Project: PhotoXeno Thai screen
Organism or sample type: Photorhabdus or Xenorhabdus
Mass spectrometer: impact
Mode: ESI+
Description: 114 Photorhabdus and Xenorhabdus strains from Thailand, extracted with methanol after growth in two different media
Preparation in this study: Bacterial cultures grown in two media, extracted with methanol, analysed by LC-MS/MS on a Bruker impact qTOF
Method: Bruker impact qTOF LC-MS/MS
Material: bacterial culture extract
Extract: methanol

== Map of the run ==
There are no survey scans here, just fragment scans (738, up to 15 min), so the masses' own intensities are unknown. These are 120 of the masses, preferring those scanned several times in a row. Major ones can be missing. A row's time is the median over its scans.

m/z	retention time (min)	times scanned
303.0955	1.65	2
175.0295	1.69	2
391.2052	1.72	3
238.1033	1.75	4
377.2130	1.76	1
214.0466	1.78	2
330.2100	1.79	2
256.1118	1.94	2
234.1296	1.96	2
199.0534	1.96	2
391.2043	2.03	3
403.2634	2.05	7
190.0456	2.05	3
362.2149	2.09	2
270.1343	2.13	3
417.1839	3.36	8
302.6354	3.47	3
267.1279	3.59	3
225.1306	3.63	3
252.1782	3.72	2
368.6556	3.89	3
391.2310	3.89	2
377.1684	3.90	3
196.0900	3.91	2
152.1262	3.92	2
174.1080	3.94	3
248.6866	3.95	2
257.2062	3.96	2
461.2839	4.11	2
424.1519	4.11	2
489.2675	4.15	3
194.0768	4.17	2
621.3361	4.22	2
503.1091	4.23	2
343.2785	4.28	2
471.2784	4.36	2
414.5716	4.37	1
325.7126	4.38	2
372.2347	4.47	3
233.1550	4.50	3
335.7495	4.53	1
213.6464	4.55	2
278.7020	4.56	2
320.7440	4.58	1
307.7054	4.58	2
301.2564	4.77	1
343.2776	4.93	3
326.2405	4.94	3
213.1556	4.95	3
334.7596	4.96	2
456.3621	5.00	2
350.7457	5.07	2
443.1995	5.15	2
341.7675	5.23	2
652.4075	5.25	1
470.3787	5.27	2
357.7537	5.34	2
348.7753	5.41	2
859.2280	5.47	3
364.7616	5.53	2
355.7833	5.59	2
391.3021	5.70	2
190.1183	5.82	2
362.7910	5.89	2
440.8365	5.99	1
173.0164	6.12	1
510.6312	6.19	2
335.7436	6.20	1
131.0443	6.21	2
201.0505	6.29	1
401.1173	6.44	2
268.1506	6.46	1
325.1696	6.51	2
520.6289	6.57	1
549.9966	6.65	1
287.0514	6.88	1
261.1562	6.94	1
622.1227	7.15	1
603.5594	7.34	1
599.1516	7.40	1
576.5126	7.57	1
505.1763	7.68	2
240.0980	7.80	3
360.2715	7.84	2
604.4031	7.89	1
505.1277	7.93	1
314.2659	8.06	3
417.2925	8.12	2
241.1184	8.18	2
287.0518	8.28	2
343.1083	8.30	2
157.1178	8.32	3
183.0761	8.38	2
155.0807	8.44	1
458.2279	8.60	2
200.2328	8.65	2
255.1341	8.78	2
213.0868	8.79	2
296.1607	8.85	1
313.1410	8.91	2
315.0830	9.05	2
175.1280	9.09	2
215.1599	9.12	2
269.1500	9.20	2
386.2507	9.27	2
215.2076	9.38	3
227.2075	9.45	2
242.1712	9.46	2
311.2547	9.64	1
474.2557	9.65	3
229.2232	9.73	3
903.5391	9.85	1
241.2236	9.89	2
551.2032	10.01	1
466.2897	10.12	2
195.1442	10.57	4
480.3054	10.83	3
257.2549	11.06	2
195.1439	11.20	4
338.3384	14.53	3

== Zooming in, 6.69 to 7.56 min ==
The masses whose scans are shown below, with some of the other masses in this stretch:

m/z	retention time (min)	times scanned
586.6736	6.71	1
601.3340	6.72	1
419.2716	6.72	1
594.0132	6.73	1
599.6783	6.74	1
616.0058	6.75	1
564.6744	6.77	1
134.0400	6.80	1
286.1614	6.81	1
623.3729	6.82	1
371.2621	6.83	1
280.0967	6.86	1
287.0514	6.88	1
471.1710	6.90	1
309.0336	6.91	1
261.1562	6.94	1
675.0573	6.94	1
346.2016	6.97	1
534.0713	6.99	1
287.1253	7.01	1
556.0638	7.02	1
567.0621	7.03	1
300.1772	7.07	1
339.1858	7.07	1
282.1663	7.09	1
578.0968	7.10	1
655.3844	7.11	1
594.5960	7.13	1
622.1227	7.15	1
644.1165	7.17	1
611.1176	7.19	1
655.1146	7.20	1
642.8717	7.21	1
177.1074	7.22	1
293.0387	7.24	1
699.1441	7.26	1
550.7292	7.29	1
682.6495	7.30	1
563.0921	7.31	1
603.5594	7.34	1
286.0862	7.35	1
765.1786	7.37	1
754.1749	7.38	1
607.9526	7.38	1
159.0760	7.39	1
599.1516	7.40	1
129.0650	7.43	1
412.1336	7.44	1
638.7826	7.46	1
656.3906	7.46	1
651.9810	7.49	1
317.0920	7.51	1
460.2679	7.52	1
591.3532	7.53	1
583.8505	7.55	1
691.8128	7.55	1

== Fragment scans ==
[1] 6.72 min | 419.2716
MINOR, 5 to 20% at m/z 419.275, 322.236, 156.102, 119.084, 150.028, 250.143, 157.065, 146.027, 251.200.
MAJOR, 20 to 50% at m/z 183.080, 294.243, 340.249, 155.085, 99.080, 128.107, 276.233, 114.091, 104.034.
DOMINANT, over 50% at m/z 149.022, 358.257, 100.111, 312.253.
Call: Small ions: 100.111 C6H14N+. Formula: undetermined. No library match.

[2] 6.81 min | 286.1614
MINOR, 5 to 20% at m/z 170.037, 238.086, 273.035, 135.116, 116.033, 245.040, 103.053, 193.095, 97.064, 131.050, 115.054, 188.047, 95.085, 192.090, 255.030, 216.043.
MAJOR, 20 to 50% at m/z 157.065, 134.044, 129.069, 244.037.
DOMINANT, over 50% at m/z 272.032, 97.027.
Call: Best ion formula, uncertain: C14H24NO5+. Another ion of the same compound would help confirm this.
Peaks: 157.065: C11H9O+; 135.116: C10H15+ loss of C4H9NO5; 134.044: C4H8NO4+ loss of C10H16O; 131.050: C9H7O+; 129.069: C10H9+; 116.033: C4H6NO3+ loss of C10H18O2; 115.054: C9H7+; 103.053: C8H7+; 97.064: C6H9O+ loss of C8H15NO4; 97.027: C5H5O2+ loss of C9H19NO3; 95.085: C7H11+ loss of C7H13NO5

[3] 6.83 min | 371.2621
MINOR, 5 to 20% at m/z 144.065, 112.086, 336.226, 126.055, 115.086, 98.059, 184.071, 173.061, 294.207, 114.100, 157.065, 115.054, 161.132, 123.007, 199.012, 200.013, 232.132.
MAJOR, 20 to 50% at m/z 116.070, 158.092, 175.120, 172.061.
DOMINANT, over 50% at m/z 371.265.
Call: Ion C18H35N4O4+, likely [M+H]+ of C18H34N4O4; structure open. Likely class: Carboxylic acids and derivatives. A better scan would help confirm this.
Peaks: 371.265: precursor; 336.226: C18H30N3O3+ loss of H2O + NH3; 294.207: C17H28NO3+ loss of CH7N3O; 184.071: C7H10N3O3+ loss of C11H25NO; 173.061: C11H9O2+; 172.061: C7H10NO4+ loss of C11H25N3; 161.132: C12H17+; 158.092: C6H12N3O2+; 157.065: C11H9O+; 144.065: C6H10NO3+; 126.055: C6H8NO2+; 116.070: C5H10NO2+; 115.086: C5H11N2O+; 115.054: C9H7+; 114.100: C5H12N3+; 112.086: C5H10N3+; 98.059: C5H8NO+

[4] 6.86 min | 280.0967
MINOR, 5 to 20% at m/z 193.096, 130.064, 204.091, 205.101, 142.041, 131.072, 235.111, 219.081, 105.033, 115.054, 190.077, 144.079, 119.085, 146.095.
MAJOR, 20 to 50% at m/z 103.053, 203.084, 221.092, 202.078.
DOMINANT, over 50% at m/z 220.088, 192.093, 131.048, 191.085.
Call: Probably not a sample metabolite as such: calcium adduct ion, CaC13H20O4+.

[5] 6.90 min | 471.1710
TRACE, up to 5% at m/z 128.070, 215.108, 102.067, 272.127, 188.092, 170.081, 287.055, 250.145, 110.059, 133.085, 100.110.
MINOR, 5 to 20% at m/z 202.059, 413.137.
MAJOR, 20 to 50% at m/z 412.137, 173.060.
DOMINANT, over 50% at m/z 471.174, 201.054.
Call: Tentatively CC(=O)NC1CC(=O)OC1C(O)C(=O)NC(CC(C)C)C1Cc2cccc(O)c2C(=O)O1 (C22H28N2O8, [M+Na]+).
Peaks: 471.174: precursor; 215.108: C14H15O2+; 201.054: C12H9O3+; 173.060: C11H9O2+; 128.070: C6H10NO2+
Candidates for C22H28N2O8 [M+Na]+, with the chance of each: CC(=O)NC1CC(=O)OC1C(O)C(=O)NC(CC(C)C)C1Cc2cccc(O)c2C(=O)O1 0.62; other 0.38

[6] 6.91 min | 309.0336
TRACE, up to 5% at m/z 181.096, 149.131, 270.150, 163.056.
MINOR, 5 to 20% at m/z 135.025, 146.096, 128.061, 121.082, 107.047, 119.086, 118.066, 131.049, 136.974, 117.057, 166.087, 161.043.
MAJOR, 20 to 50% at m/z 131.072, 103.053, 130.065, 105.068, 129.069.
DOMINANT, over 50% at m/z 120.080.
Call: Candidate ion formulas, none certain: C13H13N2O3S2+ 0.51. If right, neutral C13H12N2O3S2, [M+H]+. Under C13H13N2O3S2+: peaks explained: 163.056 C10H11S+, 146.096 C10H12N+, 135.025 C8H7S+, 131.049 C9H7O+, 130.065 C9H8N+, 129.069 C10H9+, 120.080 C8H10N+, 119.086 C9H11+, 118.066 C8H8N+, 107.047 C7H7O+, 105.068 C8H9+, 103.053 C8H7+. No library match.

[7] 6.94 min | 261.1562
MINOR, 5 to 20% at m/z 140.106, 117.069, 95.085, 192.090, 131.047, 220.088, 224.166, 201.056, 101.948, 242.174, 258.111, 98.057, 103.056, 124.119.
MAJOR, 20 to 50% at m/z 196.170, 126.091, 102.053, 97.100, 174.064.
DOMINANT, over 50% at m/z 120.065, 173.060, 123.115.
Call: Small ions: 102.053 C4H8NO2+, 97.100 C7H13+. Formula: undetermined. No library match.

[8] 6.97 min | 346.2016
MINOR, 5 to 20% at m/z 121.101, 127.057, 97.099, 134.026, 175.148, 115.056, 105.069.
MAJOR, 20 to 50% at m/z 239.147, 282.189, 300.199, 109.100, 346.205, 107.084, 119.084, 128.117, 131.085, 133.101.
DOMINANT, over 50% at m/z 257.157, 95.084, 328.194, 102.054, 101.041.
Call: Mass differences fit H2O to 328.194, CH2O2 to 300.199, CH2O2 + H2O to 282.189. Candidate ion formulas, none certain: C17H32NO4S+ 0.82. If right, neutral C17H31NO4S, [M+H]+. Under C17H32NO4S+: peaks explained: 328.194 C17H30NO3S+, 300.199 C16H30NO2S+, 282.189 C16H28NOS+, 257.157 C14H25O2S+, 239.147 C14H23OS+, 175.148 C13H19+, 134.026 C4H8NO2S+, 133.101 C10H13+, 131.085 C10H11+, 127.057 C7H11S+, 121.101 C9H13+, 119.084 C9H11+, 115.056 C6H11S+, 109.100 C8H13+, 107.084 C8H11+, 105.069 C8H9+, 102.054 C4H8NO2+, 101.041 C5H9S+, 97.099 C7H13+, 95.084 C7H11+. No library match.

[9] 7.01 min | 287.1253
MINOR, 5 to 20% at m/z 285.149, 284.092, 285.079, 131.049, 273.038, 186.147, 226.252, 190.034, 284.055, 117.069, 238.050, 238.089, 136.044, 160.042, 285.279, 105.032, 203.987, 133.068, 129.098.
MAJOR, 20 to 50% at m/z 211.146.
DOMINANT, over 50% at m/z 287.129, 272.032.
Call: Best ion formula, uncertain: C17H19O4+. A better scan would help confirm this.

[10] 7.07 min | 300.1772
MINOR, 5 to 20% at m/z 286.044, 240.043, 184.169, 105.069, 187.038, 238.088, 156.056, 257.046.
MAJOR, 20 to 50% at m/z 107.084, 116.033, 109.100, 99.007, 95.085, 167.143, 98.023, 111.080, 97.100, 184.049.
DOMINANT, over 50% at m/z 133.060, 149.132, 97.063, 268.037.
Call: Mass differences fit C8H13NO5 to 97.100. Small ions: 149.132 C11H17+, 116.033 C4H6NO3+, 97.100 C7H13+. Formula: undetermined. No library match.

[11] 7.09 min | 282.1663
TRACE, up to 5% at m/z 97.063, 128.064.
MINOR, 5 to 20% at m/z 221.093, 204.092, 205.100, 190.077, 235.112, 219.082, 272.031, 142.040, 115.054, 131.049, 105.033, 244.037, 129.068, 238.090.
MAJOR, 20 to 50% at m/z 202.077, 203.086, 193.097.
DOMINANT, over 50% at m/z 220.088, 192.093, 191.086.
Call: The ion is C13H25NNaO4+. Another ion of the same compound would help confirm this. Much of the strong signal is not assigned to this ion.

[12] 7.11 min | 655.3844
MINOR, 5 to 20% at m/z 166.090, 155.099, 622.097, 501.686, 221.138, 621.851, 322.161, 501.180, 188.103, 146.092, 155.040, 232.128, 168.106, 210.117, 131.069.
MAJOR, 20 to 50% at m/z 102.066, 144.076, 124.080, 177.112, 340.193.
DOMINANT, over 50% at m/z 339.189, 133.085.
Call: Ion C30H56N4NaO10+, likely [2M+Na]+ of C15H28N2O5; structure open. Another ion of the same compound would help confirm this.
Peaks: 133.085: C6H13O3+; 131.069: C6H11O3+; 102.066: C3H8N3O+

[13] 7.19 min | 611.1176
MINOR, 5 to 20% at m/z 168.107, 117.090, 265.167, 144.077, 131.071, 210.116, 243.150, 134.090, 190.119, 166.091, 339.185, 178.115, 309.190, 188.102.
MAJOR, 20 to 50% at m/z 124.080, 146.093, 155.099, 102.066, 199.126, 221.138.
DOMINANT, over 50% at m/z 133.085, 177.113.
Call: Formula: undetermined. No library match.

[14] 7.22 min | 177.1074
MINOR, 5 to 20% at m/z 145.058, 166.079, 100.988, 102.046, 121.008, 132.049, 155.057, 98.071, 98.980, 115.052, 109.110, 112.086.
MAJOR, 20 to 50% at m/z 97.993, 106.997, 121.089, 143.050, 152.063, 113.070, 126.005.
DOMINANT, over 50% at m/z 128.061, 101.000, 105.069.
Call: Mass differences fit C2H7N to 132.049. Formula: undetermined. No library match.

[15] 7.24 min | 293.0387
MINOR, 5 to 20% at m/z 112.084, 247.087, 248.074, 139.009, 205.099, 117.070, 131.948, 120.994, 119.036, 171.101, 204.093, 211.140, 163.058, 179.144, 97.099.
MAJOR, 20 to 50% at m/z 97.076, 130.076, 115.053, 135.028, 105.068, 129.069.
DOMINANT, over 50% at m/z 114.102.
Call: The ion is C15H10NaO5+. Another ion of the same compound would help confirm this. Much of the strong signal is not assigned to this ion.

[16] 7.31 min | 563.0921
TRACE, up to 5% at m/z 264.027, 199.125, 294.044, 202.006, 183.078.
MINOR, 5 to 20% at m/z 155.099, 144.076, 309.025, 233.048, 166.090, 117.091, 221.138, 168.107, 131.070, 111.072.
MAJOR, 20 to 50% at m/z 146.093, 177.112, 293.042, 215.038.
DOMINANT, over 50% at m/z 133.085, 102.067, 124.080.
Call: Best ion formula, uncertain: C30H20NaO10+. Another ion of the same compound would help confirm this.

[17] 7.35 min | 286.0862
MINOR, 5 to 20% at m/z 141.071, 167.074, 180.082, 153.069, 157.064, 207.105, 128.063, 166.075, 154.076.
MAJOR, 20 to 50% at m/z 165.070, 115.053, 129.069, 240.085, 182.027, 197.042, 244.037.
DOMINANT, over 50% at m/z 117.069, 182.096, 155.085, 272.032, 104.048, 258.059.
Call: Mass differences fit C3H6 to 244.037. Candidate ion formulas, none certain: C16H16NO2S+ 0.35. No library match.

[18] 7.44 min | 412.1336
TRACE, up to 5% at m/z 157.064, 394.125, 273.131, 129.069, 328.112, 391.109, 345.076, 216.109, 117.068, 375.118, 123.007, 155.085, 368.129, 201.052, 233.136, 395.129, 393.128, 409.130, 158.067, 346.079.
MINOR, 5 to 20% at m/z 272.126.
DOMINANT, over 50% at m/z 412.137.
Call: Tentatively AI-77-F, CC(C)CC(NC(=O)C(O)C1C=CC(=O)O1)C1Cc2cccc(O)c2C(=O)O1 (C20H23NO7, [M+Na]+).
Peaks: 412.137: precursor; 394.125: C20H21NNaO6+ loss of H2O; 328.112: C16H19NNaO5+ loss of C4H4O2; 157.064: C11H9O+; 155.085: C12H11+; 129.069: C10H9+
Candidates for C20H23NO7 [M+Na]+, with the chance of each: AI-77-F, CC(C)CC(NC(=O)C(O)C1C=CC(=O)O1)C1Cc2cccc(O)c2C(=O)O1 0.56; CC(CO)CC(NC(=O)C(O)C1C=CC(=O)O1)C1Cc2ccccc2C(=O)O1 (in silico) 0.03; other 0.41

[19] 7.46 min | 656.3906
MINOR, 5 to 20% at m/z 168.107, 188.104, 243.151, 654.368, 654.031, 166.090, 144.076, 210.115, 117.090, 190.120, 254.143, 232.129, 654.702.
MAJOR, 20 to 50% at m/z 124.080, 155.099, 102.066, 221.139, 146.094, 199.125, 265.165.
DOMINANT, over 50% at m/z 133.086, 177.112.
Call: Best ion formula, uncertain: C33H55N5NaO7+. Another ion of the same compound would help confirm this.
Peaks: 254.143: C7H20N5O5+; 146.094: C8H13NNa+; 117.090: C6H13O2+; 102.066: C3H8N3O+

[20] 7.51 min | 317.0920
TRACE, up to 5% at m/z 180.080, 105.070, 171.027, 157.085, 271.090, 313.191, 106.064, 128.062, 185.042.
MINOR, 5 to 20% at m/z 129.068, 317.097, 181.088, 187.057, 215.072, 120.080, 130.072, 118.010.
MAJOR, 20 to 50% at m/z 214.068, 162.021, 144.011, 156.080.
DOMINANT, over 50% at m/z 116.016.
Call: Candidate ion formulas, none certain: C16H17N2O3S+ 0.71. If right, neutral C16H16N2O3S, [M+H]+. Under C16H17N2O3S+: fragments: 271.090 C15H15N2OS+, 214.068 C13H12NS+, 187.057 C12H11S+, 180.080 C13H10N+, 171.027 C11H7S+, 162.021 C5H8NO3S+, 156.080 C11H10N+, 144.011 C5H6NO2S+, 129.068 C10H9+, 120.080 C8H10N+, 116.016 C4H6NOS+, 105.070 C8H9+. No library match.

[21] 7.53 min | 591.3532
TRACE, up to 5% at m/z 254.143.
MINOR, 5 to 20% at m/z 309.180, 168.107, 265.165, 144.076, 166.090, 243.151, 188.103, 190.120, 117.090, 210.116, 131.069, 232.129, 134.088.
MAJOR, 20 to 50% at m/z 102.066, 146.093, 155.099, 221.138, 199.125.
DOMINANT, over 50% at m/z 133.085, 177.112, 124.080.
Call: Tentatively HO-PEG13-OH, OCCOCCOCCOCCOCCOCCOCCOCCOCCOCCOCCOCCOCCO (C26H54O14, [M+H]+). Likely class: Organooxygen compounds.
Peaks: 309.180: C21H25O2+; 265.165: C12H25O6+; 221.138: C10H21O5+; 177.112: C8H17O4+; 133.085: C6H13O3+; 131.069: C6H11O3+; 117.090: C6H13O2+
Candidates for C26H54O14 [M+H]+, with the chance of each: HO-PEG13-OH, OCCOCCOCCOCCOCCOCCOCCOCCOCCOCCOCCOCCOCCO 0.59; other 0.41

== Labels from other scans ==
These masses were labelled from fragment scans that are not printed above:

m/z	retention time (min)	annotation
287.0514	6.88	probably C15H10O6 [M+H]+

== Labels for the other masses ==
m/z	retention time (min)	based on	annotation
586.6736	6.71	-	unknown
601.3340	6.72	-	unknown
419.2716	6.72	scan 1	unknown
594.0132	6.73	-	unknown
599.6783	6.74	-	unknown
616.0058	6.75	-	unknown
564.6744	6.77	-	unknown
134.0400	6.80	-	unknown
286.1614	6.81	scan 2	tentatively C14H24NO5+
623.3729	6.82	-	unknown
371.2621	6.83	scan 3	probably C18H34N4O4 [M+H]+
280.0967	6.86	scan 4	probably a calcium adduct ion
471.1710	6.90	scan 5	tentatively CC(=O)NC1CC(=O)OC1C(O)C(=O)NC(CC(C)C)C1Cc2cccc(O)c2C(=O)O1, C22H28N2O8 [M+Na]+
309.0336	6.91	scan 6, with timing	probably [M+Na]+ of the molecule that gives 287.0514 (C15H10O6)
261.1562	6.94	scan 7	unknown
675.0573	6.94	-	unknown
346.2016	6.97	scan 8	unknown
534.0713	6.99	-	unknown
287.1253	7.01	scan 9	tentatively C17H19O4+
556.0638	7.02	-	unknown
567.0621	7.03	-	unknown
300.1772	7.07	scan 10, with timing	probably [M+H-NH3]+ of the molecule that gives 655.3844 (C15H28N2O5)
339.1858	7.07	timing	probably [M+Na]+ of the molecule that gives 655.3844 (C15H28N2O5)
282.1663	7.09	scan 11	probably C13H25NNaO4+ (the spectrum may be mixed)
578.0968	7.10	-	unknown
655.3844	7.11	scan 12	probably C15H28N2O5 [2M+Na]+
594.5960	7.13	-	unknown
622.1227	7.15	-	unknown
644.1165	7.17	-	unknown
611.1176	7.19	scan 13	unknown
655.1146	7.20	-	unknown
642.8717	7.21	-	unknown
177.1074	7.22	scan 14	unknown
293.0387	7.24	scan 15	probably C15H10NaO5+ (the spectrum may be mixed)
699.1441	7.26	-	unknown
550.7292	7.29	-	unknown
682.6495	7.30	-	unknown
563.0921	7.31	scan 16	tentatively C30H20NaO10+
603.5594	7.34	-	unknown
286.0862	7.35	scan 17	unknown
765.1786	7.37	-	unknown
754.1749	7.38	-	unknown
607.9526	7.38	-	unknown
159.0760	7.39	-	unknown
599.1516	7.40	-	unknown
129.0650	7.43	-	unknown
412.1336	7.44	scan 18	tentatively AI-77-F, C20H23NO7 [M+Na]+
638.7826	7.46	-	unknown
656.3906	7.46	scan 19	tentatively C33H55N5NaO7+
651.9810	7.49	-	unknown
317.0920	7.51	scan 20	unknown
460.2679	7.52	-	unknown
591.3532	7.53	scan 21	tentatively HO-PEG13-OH, C26H54O14 [M+H]+, usually a lab contaminant
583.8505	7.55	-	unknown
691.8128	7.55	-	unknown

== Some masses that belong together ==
- At 6.88 min, 2 masses probably come from one molecule, C15H10O6: 287.0514 [M+H]+ and 309.0336 [M+Na]+.
- At 7.11 min, 3 masses probably come from one molecule, C15H28N2O5: 655.3844 [2M+Na]+, 339.1858 [M+Na]+ and 300.1772 [M+H-NH3]+.